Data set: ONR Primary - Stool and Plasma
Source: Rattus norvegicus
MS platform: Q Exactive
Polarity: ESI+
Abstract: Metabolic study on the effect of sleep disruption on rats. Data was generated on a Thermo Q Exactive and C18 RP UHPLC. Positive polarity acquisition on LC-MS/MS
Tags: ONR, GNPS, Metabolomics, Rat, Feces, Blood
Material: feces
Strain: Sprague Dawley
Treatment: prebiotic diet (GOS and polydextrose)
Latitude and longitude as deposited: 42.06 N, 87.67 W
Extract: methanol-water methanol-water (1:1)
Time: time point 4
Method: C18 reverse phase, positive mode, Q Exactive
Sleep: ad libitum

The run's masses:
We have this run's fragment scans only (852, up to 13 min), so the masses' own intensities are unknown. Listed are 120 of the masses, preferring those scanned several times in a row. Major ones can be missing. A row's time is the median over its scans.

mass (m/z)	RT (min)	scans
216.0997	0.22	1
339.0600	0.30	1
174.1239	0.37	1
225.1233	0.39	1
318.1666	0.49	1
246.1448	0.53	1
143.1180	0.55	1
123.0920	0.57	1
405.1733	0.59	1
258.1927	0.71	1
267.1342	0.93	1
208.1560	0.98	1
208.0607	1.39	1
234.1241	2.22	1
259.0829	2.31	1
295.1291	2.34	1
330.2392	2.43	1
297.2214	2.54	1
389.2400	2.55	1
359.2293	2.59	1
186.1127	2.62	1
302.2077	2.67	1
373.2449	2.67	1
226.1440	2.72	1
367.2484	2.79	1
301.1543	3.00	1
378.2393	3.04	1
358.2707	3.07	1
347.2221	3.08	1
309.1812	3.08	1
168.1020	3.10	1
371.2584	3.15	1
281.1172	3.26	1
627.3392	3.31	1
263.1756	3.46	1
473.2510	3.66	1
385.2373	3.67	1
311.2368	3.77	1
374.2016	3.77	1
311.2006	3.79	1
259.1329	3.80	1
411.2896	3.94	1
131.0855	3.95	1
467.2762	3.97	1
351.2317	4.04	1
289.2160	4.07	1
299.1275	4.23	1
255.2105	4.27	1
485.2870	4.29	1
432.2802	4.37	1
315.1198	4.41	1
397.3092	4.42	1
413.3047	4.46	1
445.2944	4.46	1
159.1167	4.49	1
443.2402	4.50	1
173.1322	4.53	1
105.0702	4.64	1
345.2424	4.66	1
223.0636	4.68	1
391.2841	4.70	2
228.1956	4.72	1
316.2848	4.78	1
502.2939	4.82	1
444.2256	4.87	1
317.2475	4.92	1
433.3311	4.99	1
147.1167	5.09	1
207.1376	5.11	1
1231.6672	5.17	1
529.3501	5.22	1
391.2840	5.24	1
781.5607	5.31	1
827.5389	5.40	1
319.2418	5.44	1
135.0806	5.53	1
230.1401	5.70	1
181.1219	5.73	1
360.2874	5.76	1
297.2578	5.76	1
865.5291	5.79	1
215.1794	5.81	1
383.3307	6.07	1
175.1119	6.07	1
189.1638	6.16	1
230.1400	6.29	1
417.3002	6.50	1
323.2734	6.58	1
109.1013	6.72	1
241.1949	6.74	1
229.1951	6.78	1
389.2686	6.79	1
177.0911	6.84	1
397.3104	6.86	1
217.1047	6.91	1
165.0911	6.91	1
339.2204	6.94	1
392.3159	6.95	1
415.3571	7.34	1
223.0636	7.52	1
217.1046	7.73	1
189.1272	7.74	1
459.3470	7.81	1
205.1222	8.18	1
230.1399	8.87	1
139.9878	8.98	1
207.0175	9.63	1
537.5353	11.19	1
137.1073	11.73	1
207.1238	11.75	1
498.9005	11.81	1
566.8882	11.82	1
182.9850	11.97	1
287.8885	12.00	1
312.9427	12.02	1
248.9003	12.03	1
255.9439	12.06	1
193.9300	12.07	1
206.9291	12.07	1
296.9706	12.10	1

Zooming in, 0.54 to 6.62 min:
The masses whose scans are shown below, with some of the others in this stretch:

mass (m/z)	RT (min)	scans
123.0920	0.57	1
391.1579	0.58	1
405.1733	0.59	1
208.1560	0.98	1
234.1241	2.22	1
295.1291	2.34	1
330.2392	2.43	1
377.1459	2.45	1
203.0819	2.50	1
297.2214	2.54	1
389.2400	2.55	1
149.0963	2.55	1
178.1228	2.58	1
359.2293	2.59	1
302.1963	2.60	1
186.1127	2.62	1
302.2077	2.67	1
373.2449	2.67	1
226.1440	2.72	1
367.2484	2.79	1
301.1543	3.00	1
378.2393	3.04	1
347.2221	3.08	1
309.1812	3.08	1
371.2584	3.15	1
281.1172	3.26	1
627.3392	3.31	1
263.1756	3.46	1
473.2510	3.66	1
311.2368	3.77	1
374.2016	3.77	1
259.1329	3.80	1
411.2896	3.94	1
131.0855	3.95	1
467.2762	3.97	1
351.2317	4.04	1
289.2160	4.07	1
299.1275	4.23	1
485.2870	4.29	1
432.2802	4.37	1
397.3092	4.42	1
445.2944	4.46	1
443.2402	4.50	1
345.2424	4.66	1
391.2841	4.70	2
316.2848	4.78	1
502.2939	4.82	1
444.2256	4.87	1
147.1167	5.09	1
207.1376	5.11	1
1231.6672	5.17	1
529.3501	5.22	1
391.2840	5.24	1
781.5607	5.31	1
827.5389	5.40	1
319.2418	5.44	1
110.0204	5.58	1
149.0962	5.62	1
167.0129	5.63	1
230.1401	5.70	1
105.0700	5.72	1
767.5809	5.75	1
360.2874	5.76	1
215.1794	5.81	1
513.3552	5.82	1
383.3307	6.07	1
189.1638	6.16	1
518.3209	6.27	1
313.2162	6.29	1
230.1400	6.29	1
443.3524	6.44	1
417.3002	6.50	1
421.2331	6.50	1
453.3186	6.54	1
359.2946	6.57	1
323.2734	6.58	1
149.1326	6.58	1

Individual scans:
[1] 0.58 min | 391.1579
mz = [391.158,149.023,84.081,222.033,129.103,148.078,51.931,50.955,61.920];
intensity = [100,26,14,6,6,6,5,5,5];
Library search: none. Formula: undetermined. By mass alone: 129.103 C6H13N2O+, 84.081 C5H10N+. Often a marker: 84.081 (lysine or pipecolate immonium); isomers are possible.

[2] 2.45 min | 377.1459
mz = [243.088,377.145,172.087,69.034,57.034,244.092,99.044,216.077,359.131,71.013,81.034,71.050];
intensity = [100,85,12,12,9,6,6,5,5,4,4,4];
C17H20N4O6, seen as [M+H]+. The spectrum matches Riboflavin, Cc1cc2nc3c(O)nc(=O)nc-3n(CC(O)C(O)C(O)CO)c2cc1C (MSI level 2).
Fragment ions:
  377.145 C17H21N4O6+ (precursor)
  216.077 C11H10N3O2+
  172.087 C10H10N3+
  99.044 C5H7O2+
  81.034 C5H5O+
  71.050 C4H7O+
  71.013 C3H3O2+
  69.034 C4H5O+
  57.034 C3H5O+

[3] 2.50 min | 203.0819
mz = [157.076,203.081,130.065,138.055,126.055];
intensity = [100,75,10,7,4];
Ion formula C11H11N2O2+; adduct and structure open.
Fragment ions:
  203.081 C11H11N2O2+ (precursor)
  157.076 C10H9N2+ (loss of CH2O2)
  138.055 C7H8NO2+ (loss of C4H3N)
  130.065 C9H8N+ (loss of C2H3NO2)
  126.055 C6H8NO2+ (loss of C5H3N)

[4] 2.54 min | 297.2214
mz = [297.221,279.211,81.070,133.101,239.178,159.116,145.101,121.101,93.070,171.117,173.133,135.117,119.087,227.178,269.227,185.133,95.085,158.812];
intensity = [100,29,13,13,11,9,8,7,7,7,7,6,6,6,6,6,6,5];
Ion formula C21H29O+; adduct and structure open.
Structure candidates, most likely first:
  6% 16-Dehydropregnenolone, CC(=O)C1=CCC2C3CC=C4CC(O)CCC4(C)C3CCC12C as [M+H-H2O]+
  5% C=CC1C=C2CC(O)CCC2(C)C2CCC3(C)C(=O)CCC3C12 as [M+H-H2O]+
  5% 3alpha-Hydroxytibolone, C#CC1(O)CCC2C3C(C)CC4=C(CCC(O)C4)C3CCC21C as [M+H-H2O]+
  4% C#CCC12CCC3C(CCC4=CC(O)CCC43C)C1CCC2O as [M+H-H2O]+
  3% CC(=O)C1=CCC2C3=CC=C4CCCCC4(C)C3CCC12C as [M+H]+
  77% not listed
Fragment ions:
  297.221 C21H29O+ (precursor)
  279.211 C21H27+ (loss of H2O)
  269.227 C20H29+ (loss of CO)
  185.133 C14H17+
  173.133 C13H17+
  171.117 C13H15+
  159.116 C12H15+
  145.101 C11H13+
  135.117 C10H15+
  133.101 C10H13+
  121.101 C9H13+
  95.085 C7H11+
  93.070 C7H9+
  81.070 C6H9+

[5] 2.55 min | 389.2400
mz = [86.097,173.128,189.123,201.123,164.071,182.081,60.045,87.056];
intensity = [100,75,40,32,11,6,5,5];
Ion C17H33N4O6+, likely [M+H]+ of C17H32N4O6; structure open.
Structure candidates for C17H32N4O6 [M+H]+, most likely first:
  12% CC(C)CC(NC(=O)C(N)CO)C(=O)NC(CC(C)C)C(=O)NCC(=O)O (in silico)
  3% CCC(C)C(NC(=O)C(N)CO)C(=O)NC(CC(C)C)C(=O)NCC(=O)O (in silico)
  85% not listed
Fragment ions:
  201.123 C9H17N2O3+
  189.123 C8H17N2O3+
  182.081 C9H12NO3+
  173.128 C8H17N2O2+
  164.071 C9H10NO2+
  87.056 C3H7N2O+
  86.097 C5H12N+
  60.045 C2H6NO+

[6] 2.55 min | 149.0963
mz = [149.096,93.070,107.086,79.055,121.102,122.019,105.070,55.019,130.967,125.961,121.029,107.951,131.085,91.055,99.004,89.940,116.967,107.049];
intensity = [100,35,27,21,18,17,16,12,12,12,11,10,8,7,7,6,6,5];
Ion formula C10H13O+; adduct and structure open.
Structure candidates for C10H14O2 [M+H-H2O]+, most likely first:
  4% 4-cyclohexa-1,5-dien-1-ylbutanoic acid, O=C(O)CCCC1=CCCC=C1
  96% not listed
Fragment ions:
  149.096 C10H13O+ (precursor)
  131.085 C10H11+ (loss of H2O)
  121.102 C9H13+ (loss of CO)
  107.086 C8H11+ (loss of C2H2O)
  107.049 C7H7O+ (loss of C3H6)
  105.070 C8H9+ (loss of C2H4O)
  93.070 C7H9+ (loss of C3H4O)
  91.055 C7H7+ (loss of C3H6O)
  79.055 C6H7+ (loss of C4H6O)
  55.019 C3H3O+ (loss of C7H10)

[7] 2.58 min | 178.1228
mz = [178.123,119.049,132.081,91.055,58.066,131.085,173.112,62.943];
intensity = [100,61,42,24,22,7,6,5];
Ion formula C11H16NO+; adduct and structure open.
Structure candidates for C11H16NO [M]+, most likely first:
  26% trimethyl(phenacyl)azanium, C[N+](C)(C)CC(=O)c1ccccc1
  26% (2-formylphenyl)methyl-trimethylazanium, C[N+](C)(C)Cc1ccccc1C=O
  48% not listed
Fragment ions:
  178.123 C11H16NO+ (precursor)
  132.081 C9H10N+ (loss of C2H6O)
  131.085 C10H11+ (loss of CH5NO)
  119.049 C8H7O+ (loss of C3H9N)
  91.055 C7H7+ (loss of C4H9NO)
  58.066 C3H8N+

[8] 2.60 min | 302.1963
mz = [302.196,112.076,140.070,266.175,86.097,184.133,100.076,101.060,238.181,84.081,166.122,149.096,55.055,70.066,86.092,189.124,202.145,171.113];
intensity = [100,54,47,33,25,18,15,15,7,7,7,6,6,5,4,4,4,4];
Ion C15H28NO5+, likely [M+H]+ of C15H27NO5; structure open.
Fragment ions:
  302.196 C15H28NO5+ (precursor)
  266.175 C15H24NO3+ (loss of 2 H2O)
  238.181 C14H24NO2+ (loss of CH2O2 + H2O)
  202.145 C10H20NO3+
  184.133 C10H18NO2+
  166.122 C10H16NO+
  149.096 C10H13O+
  140.070 C7H10NO2+
  112.076 C6H10NO+
  101.060 C5H9O2+
  100.076 C5H10NO+
  86.097 C5H12N+
  84.081 C5H10N+
  70.066 C4H8N+
  55.055 C4H7+

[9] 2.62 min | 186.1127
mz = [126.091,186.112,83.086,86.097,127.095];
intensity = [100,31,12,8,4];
Ion formula C9H16NO3+; adduct and structure open.
Fragment ions:
  186.112 C9H16NO3+ (precursor)
  126.091 C7H12NO+ (loss of C2H4O2)
  86.097 C5H12N+
  83.086 C6H11+

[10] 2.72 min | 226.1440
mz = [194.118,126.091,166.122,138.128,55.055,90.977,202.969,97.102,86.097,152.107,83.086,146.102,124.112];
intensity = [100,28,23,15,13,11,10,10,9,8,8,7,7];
Ion C12H20NO3+, likely [M+H]+ of C12H19NO3; structure open.
Fragment ions:
  194.118 C11H16NO2+ (loss of CH4O)
  166.122 C10H16NO+ (loss of C2H4O2)
  152.107 C9H14NO+ (loss of C3H6O2)
  138.128 C9H16N+ (loss of C3H4O3)
  126.091 C7H12NO+
  124.112 C8H14N+
  97.102 C7H13+
  86.097 C5H12N+
  83.086 C6H11+
  55.055 C4H7+

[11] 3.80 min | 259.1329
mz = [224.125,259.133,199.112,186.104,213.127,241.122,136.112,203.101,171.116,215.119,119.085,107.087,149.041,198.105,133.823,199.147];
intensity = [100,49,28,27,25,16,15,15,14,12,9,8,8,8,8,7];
Ion formula C16H19O3+; adduct and structure open.

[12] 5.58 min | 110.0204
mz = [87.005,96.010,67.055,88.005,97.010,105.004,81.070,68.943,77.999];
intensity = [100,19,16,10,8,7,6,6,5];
Likely inorganic or metal-containing ion. A better scan would help confirm this.

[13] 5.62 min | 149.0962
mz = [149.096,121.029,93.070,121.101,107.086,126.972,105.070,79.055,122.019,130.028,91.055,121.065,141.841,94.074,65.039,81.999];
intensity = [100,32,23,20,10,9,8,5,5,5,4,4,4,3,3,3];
Ion formula C10H13O+; adduct and structure open.
Fragment ions:
  149.096 C10H13O+ (precursor)
  121.101 C9H13+ (loss of CO)
  121.065 C8H9O+ (loss of C2H4)
  107.086 C8H11+ (loss of C2H2O)
  105.070 C8H9+ (loss of C2H4O)
  93.070 C7H9+ (loss of C3H4O)
  91.055 C7H7+ (loss of C3H6O)
  79.055 C6H7+ (loss of C4H6O)
  65.039 C5H5+ (loss of C5H8O)

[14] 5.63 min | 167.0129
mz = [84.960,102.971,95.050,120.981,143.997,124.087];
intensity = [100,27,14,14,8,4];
Likely inorganic or metal-containing ion.

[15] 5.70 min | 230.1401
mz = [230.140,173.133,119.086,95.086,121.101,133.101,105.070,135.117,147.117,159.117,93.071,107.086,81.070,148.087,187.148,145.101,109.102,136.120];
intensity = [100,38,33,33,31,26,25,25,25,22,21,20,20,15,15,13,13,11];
Best ion formula, uncertain: C12H16N5+. This ion alone may not settle the call.
Fragment ions:
  230.140 C12H16N5+ (precursor)
  148.087 C8H10N3+ (loss of C4H6N2)
  121.101 C9H13+
  119.086 C9H11+
  109.102 C8H13+
  107.086 C8H11+
  105.070 C8H9+
  95.086 C7H11+
  93.071 C7H9+
  81.070 C6H9+

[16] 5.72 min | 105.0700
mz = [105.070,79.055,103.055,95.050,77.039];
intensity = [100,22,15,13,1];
Ion formula C8H9+; adduct and structure open.

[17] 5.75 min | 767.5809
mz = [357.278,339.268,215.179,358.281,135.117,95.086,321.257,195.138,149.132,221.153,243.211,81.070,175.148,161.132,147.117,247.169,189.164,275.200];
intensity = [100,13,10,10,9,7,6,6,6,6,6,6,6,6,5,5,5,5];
[M+H]+ of C48H78O7; a weak lead is CC(CCC(=O)OC1CCC2(C)C(CCC3C2CC(O)C2(C)C(C(C)CCC(=O)O)CCC32)C1)C1CCC2C3CCC4CC(O)CCC4(C)C3CC(O)C12C or something close to it.
Fragment ions:
  357.278 C24H37O2+
  339.268 C24H35O+
  321.257 C24H33+
  275.200 C18H27O2+
  247.169 C16H23O2+
  243.211 C18H27+
  221.153 C14H21O2+
  215.179 C16H23+
  195.138 C12H19O2+
  189.164 C14H21+
  175.148 C13H19+
  161.132 C12H17+
  149.132 C11H17+
  147.117 C11H15+
  135.117 C10H15+
  95.086 C7H11+
  81.070 C6H9+

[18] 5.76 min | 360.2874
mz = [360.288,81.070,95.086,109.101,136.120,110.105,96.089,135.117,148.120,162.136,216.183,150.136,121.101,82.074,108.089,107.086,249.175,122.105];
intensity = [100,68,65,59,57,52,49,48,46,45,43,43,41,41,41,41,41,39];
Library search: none. Formula: undetermined. By mass alone: 135.117 C10H15+, 121.101 C9H13+, 109.101 C8H13+, 107.086 C8H11+, 95.086 C7H11+, 81.070 C6H9+.

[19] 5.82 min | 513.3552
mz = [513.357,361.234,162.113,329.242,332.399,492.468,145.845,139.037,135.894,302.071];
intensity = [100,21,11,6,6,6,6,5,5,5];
Best ion formula, uncertain: C30H50NaO5+.

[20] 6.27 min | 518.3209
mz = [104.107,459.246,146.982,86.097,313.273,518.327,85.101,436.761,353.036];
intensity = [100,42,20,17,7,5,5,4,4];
[M+Na]+ of LPC 16:0, C24H50NO7P; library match, given at the level the spectrum supports.
Fragment ions:
  518.327 C24H50NNaO7P+ (precursor)
  146.982 C2H5NaO4P+
  104.107 C5H14NO+
  86.097 C5H12N+
  85.101 C6H13+

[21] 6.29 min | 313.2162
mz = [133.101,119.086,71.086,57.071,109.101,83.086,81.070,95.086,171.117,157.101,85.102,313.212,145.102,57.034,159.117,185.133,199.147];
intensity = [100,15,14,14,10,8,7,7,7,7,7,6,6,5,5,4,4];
Ion formula C21H29O2+; adduct and structure open.
Structure candidates for C21H28O2 [M+H]+, most likely first:
  12% CC(=O)OC1CCC2C3CCc4cc(C)ccc4C3CCC12C
  8% CC(=O)OC1CCC2C3CCc4c(C)cccc4C3CCC12C
  80% not listed
Fragment ions:
  185.133 C14H17+
  171.117 C13H15+
  159.117 C12H15+
  157.101 C12H13+
  145.102 C11H13+
  133.101 C10H13+
  119.086 C9H11+
  109.101 C8H13+
  95.086 C7H11+
  85.102 C6H13+
  83.086 C6H11+
  81.070 C6H9+
  71.086 C5H11+
  57.071 C4H9+
  57.034 C3H5O+

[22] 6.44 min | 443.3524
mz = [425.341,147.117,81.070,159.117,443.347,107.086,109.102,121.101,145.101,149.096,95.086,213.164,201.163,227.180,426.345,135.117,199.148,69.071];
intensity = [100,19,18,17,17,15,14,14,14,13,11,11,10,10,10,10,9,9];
Ion formula C29H47O3+; adduct and structure open.
Fragment ions:
  425.341 C29H45O2+ (loss of H2O)
  227.180 C17H23+
  213.164 C16H21+
  201.163 C15H21+
  199.148 C15H19+
  159.117 C12H15+
  149.096 C10H13O+
  147.117 C11H15+
  145.101 C11H13+
  135.117 C10H15+
  121.101 C9H13+
  109.102 C8H13+
  107.086 C8H11+
  95.086 C7H11+
  81.070 C6H9+
  69.071 C5H9+

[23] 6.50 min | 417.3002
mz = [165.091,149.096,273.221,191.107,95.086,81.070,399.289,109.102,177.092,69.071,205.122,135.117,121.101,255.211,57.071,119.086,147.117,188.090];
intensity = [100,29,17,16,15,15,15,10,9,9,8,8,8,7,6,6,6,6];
Ion formula C26H41O4+; adduct and structure open.
Fragment ions:
  399.289 C26H39O3+ (loss of H2O)
  273.221 C19H29O+
  255.211 C19H27+
  205.122 C13H17O2+
  191.107 C12H15O2+
  177.092 C11H13O2+
  165.091 C10H13O2+
  149.096 C10H13O+
  147.117 C11H15+
  135.117 C10H15+
  121.101 C9H13+
  119.086 C9H11+
  109.102 C8H13+
  95.086 C7H11+
  81.070 C6H9+
  69.071 C5H9+
  57.071 C4H9+

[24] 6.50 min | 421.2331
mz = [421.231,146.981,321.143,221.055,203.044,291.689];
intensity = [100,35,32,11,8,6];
Ion C18H39NaO7P+, likely [M+Na]+ of C18H39O7P; structure open. Class: Organic phosphoric acids and derivatives.
Structure candidates for C18H39O7P [M+Na]+, most likely first:
  17% Tri(butoxyethyl)phosphate, CCCCOCCOP(=O)(OCCOCCCC)OCCOCCCC
  83% not listed
Fragment ions:
  421.231 C18H39NaO7P+ (precursor)
  321.143 C12H27NaO6P+
  221.055 C6H15NaO5P+
  203.044 C6H13NaO4P+
  146.981 C2H5NaO4P+

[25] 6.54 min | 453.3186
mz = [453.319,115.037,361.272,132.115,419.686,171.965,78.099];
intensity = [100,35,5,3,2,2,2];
Ion formula C24H46NaO6+; adduct and structure open.
Fragment ions:
  453.319 C24H46NaO6+ (precursor)
  361.272 C21H38NaO3+ (loss of C3H8O3)
  115.037 C3H8NaO3+

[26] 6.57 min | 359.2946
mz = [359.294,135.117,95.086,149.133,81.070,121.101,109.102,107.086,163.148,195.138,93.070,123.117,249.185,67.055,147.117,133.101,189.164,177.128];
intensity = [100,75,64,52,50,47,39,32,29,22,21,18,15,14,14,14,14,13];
[M+H-H2O]+, C24H40O3, CC(CCC(=O)O)C1CCC2C3CCC4CC(O)CCC4(C)C3CCC12C, Lithocholic acid [level 2].
Fragment ions:
  359.294 C24H39O2+ (precursor)
  249.185 C16H25O2+
  195.138 C12H19O2+
  189.164 C14H21+
  177.128 C12H17O+
  163.148 C12H19+
  149.133 C11H17+
  147.117 C11H15+
  135.117 C10H15+
  133.101 C10H13+
  123.117 C9H15+
  121.101 C9H13+
  109.102 C8H13+
  107.086 C8H11+
  95.086 C7H11+
  93.070 C7H9+
  81.070 C6H9+
  67.055 C5H7+

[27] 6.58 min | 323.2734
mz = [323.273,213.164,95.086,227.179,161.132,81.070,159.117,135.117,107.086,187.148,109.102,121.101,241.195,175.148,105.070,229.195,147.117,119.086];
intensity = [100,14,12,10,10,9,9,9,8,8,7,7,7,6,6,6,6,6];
Ion formula C24H35+; adduct and structure open.
Fragment ions:
  323.273 C24H35+ (precursor)
  241.195 C18H25+ (loss of C6H10)
  229.195 C17H25+ (loss of C7H10)
  227.179 C17H23+ (loss of C7H12)
  213.164 C16H21+
  187.148 C14H19+
  175.148 C13H19+
  161.132 C12H17+
  159.117 C12H15+
  147.117 C11H15+
  135.117 C10H15+
  121.101 C9H13+
  119.086 C9H11+
  109.102 C8H13+
  107.086 C8H11+
  105.070 C8H9+
  95.086 C7H11+
  81.070 C6H9+

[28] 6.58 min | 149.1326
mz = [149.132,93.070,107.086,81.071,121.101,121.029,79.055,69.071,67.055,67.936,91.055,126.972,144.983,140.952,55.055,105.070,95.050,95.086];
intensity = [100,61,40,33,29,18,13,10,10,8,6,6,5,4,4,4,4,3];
Ion formula C11H17+; adduct and structure open.
Fragment ions:
  149.132 C11H17+ (precursor)
  121.101 C9H13+ (loss of C2H4)
  107.086 C8H11+ (loss of C3H6)
  105.070 C8H9+ (loss of C3H8)
  95.086 C7H11+ (loss of C4H6)
  93.070 C7H9+ (loss of C4H8)
  91.055 C7H7+ (loss of C4H10)
  81.071 C6H9+ (loss of C5H8)
  79.055 C6H7+ (loss of C5H10)
  69.071 C5H9+ (loss of C6H8)
  67.055 C5H7+ (loss of C6H10)
  55.055 C4H7+ (loss of C7H10)

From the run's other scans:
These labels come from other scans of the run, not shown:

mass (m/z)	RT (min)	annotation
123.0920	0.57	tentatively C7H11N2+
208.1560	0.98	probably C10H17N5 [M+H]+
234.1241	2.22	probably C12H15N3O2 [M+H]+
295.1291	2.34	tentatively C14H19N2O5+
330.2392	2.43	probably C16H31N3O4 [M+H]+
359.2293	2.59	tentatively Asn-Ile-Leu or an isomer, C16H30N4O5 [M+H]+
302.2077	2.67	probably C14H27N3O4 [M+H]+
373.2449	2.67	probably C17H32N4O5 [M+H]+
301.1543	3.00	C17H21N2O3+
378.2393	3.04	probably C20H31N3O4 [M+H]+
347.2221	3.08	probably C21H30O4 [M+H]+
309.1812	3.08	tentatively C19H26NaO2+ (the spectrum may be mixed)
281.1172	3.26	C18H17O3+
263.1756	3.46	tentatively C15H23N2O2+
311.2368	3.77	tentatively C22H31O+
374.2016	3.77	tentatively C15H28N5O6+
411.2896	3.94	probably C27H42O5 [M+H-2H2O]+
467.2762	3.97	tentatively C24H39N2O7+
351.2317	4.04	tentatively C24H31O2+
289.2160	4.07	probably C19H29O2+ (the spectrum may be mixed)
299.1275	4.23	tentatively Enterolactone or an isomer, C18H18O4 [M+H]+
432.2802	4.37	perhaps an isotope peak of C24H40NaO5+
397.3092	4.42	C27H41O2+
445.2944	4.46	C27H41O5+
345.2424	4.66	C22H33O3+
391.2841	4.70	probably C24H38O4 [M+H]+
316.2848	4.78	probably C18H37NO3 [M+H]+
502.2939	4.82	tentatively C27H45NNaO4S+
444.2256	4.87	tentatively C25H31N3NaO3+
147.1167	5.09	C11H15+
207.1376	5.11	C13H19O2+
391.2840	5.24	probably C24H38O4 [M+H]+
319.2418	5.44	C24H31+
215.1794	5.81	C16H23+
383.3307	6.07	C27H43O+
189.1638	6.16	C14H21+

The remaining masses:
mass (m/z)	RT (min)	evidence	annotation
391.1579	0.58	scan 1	unknown
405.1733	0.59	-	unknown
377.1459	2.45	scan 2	putatively Riboflavin, C17H20N4O6 [M+H]+
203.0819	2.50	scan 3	C11H11N2O2+
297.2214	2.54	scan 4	C21H29O+
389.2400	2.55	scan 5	probably C17H32N4O6 [M+H]+
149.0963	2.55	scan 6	C10H13O+
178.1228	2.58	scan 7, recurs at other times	C11H16NO+ (perhaps background, or a peak's tail)
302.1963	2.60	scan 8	probably C15H27NO5 [M+H]+
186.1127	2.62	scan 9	C9H16NO3+
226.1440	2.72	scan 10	probably C12H19NO3 [M+H]+
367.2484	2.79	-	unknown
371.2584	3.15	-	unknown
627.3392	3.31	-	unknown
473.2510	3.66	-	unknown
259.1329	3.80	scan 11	probably C16H19O3+
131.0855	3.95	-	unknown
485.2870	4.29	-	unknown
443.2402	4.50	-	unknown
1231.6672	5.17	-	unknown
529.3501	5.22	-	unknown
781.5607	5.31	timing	probably [2M+H]+ of the molecule that gives 391.2840 (C24H38O4)
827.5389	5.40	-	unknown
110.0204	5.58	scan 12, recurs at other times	probably an inorganic or metal-containing ion (perhaps background, or a peak's tail)
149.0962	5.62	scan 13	C10H13O+
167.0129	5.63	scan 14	probably an inorganic or metal-containing ion
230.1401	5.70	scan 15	tentatively C12H16N5+
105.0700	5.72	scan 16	probably C8H9+
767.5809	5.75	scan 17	tentatively CC(CCC(=O)OC1CCC2(C)C(CCC3C2CC(O)C2(C)C(C(C)CCC(=O)O)CCC32)C1)C1CCC2C3CCC4CC(O)CCC4(C)C3CC(O)C12C or an isomer, C48H78O7 [M+H]+
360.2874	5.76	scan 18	unknown
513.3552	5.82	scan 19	tentatively C30H50NaO5+
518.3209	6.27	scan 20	putatively LPC 16:0, C24H50NO7P [M+Na]+
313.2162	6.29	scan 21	C21H29O2+
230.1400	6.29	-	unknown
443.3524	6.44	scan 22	C29H47O3+
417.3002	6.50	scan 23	C26H41O4+
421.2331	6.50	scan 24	probably C18H39O7P [M+Na]+
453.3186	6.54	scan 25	C24H46NaO6+
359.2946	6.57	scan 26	putatively Lithocholic acid, C24H40O3 [M+H-H2O]+
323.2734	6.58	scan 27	C24H35+
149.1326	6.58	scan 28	C11H17+

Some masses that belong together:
- At 5.24 min, 2 masses probably come from one molecule, C24H38O4: 391.2840 [M+H]+ and 781.5607 [2M+H]+.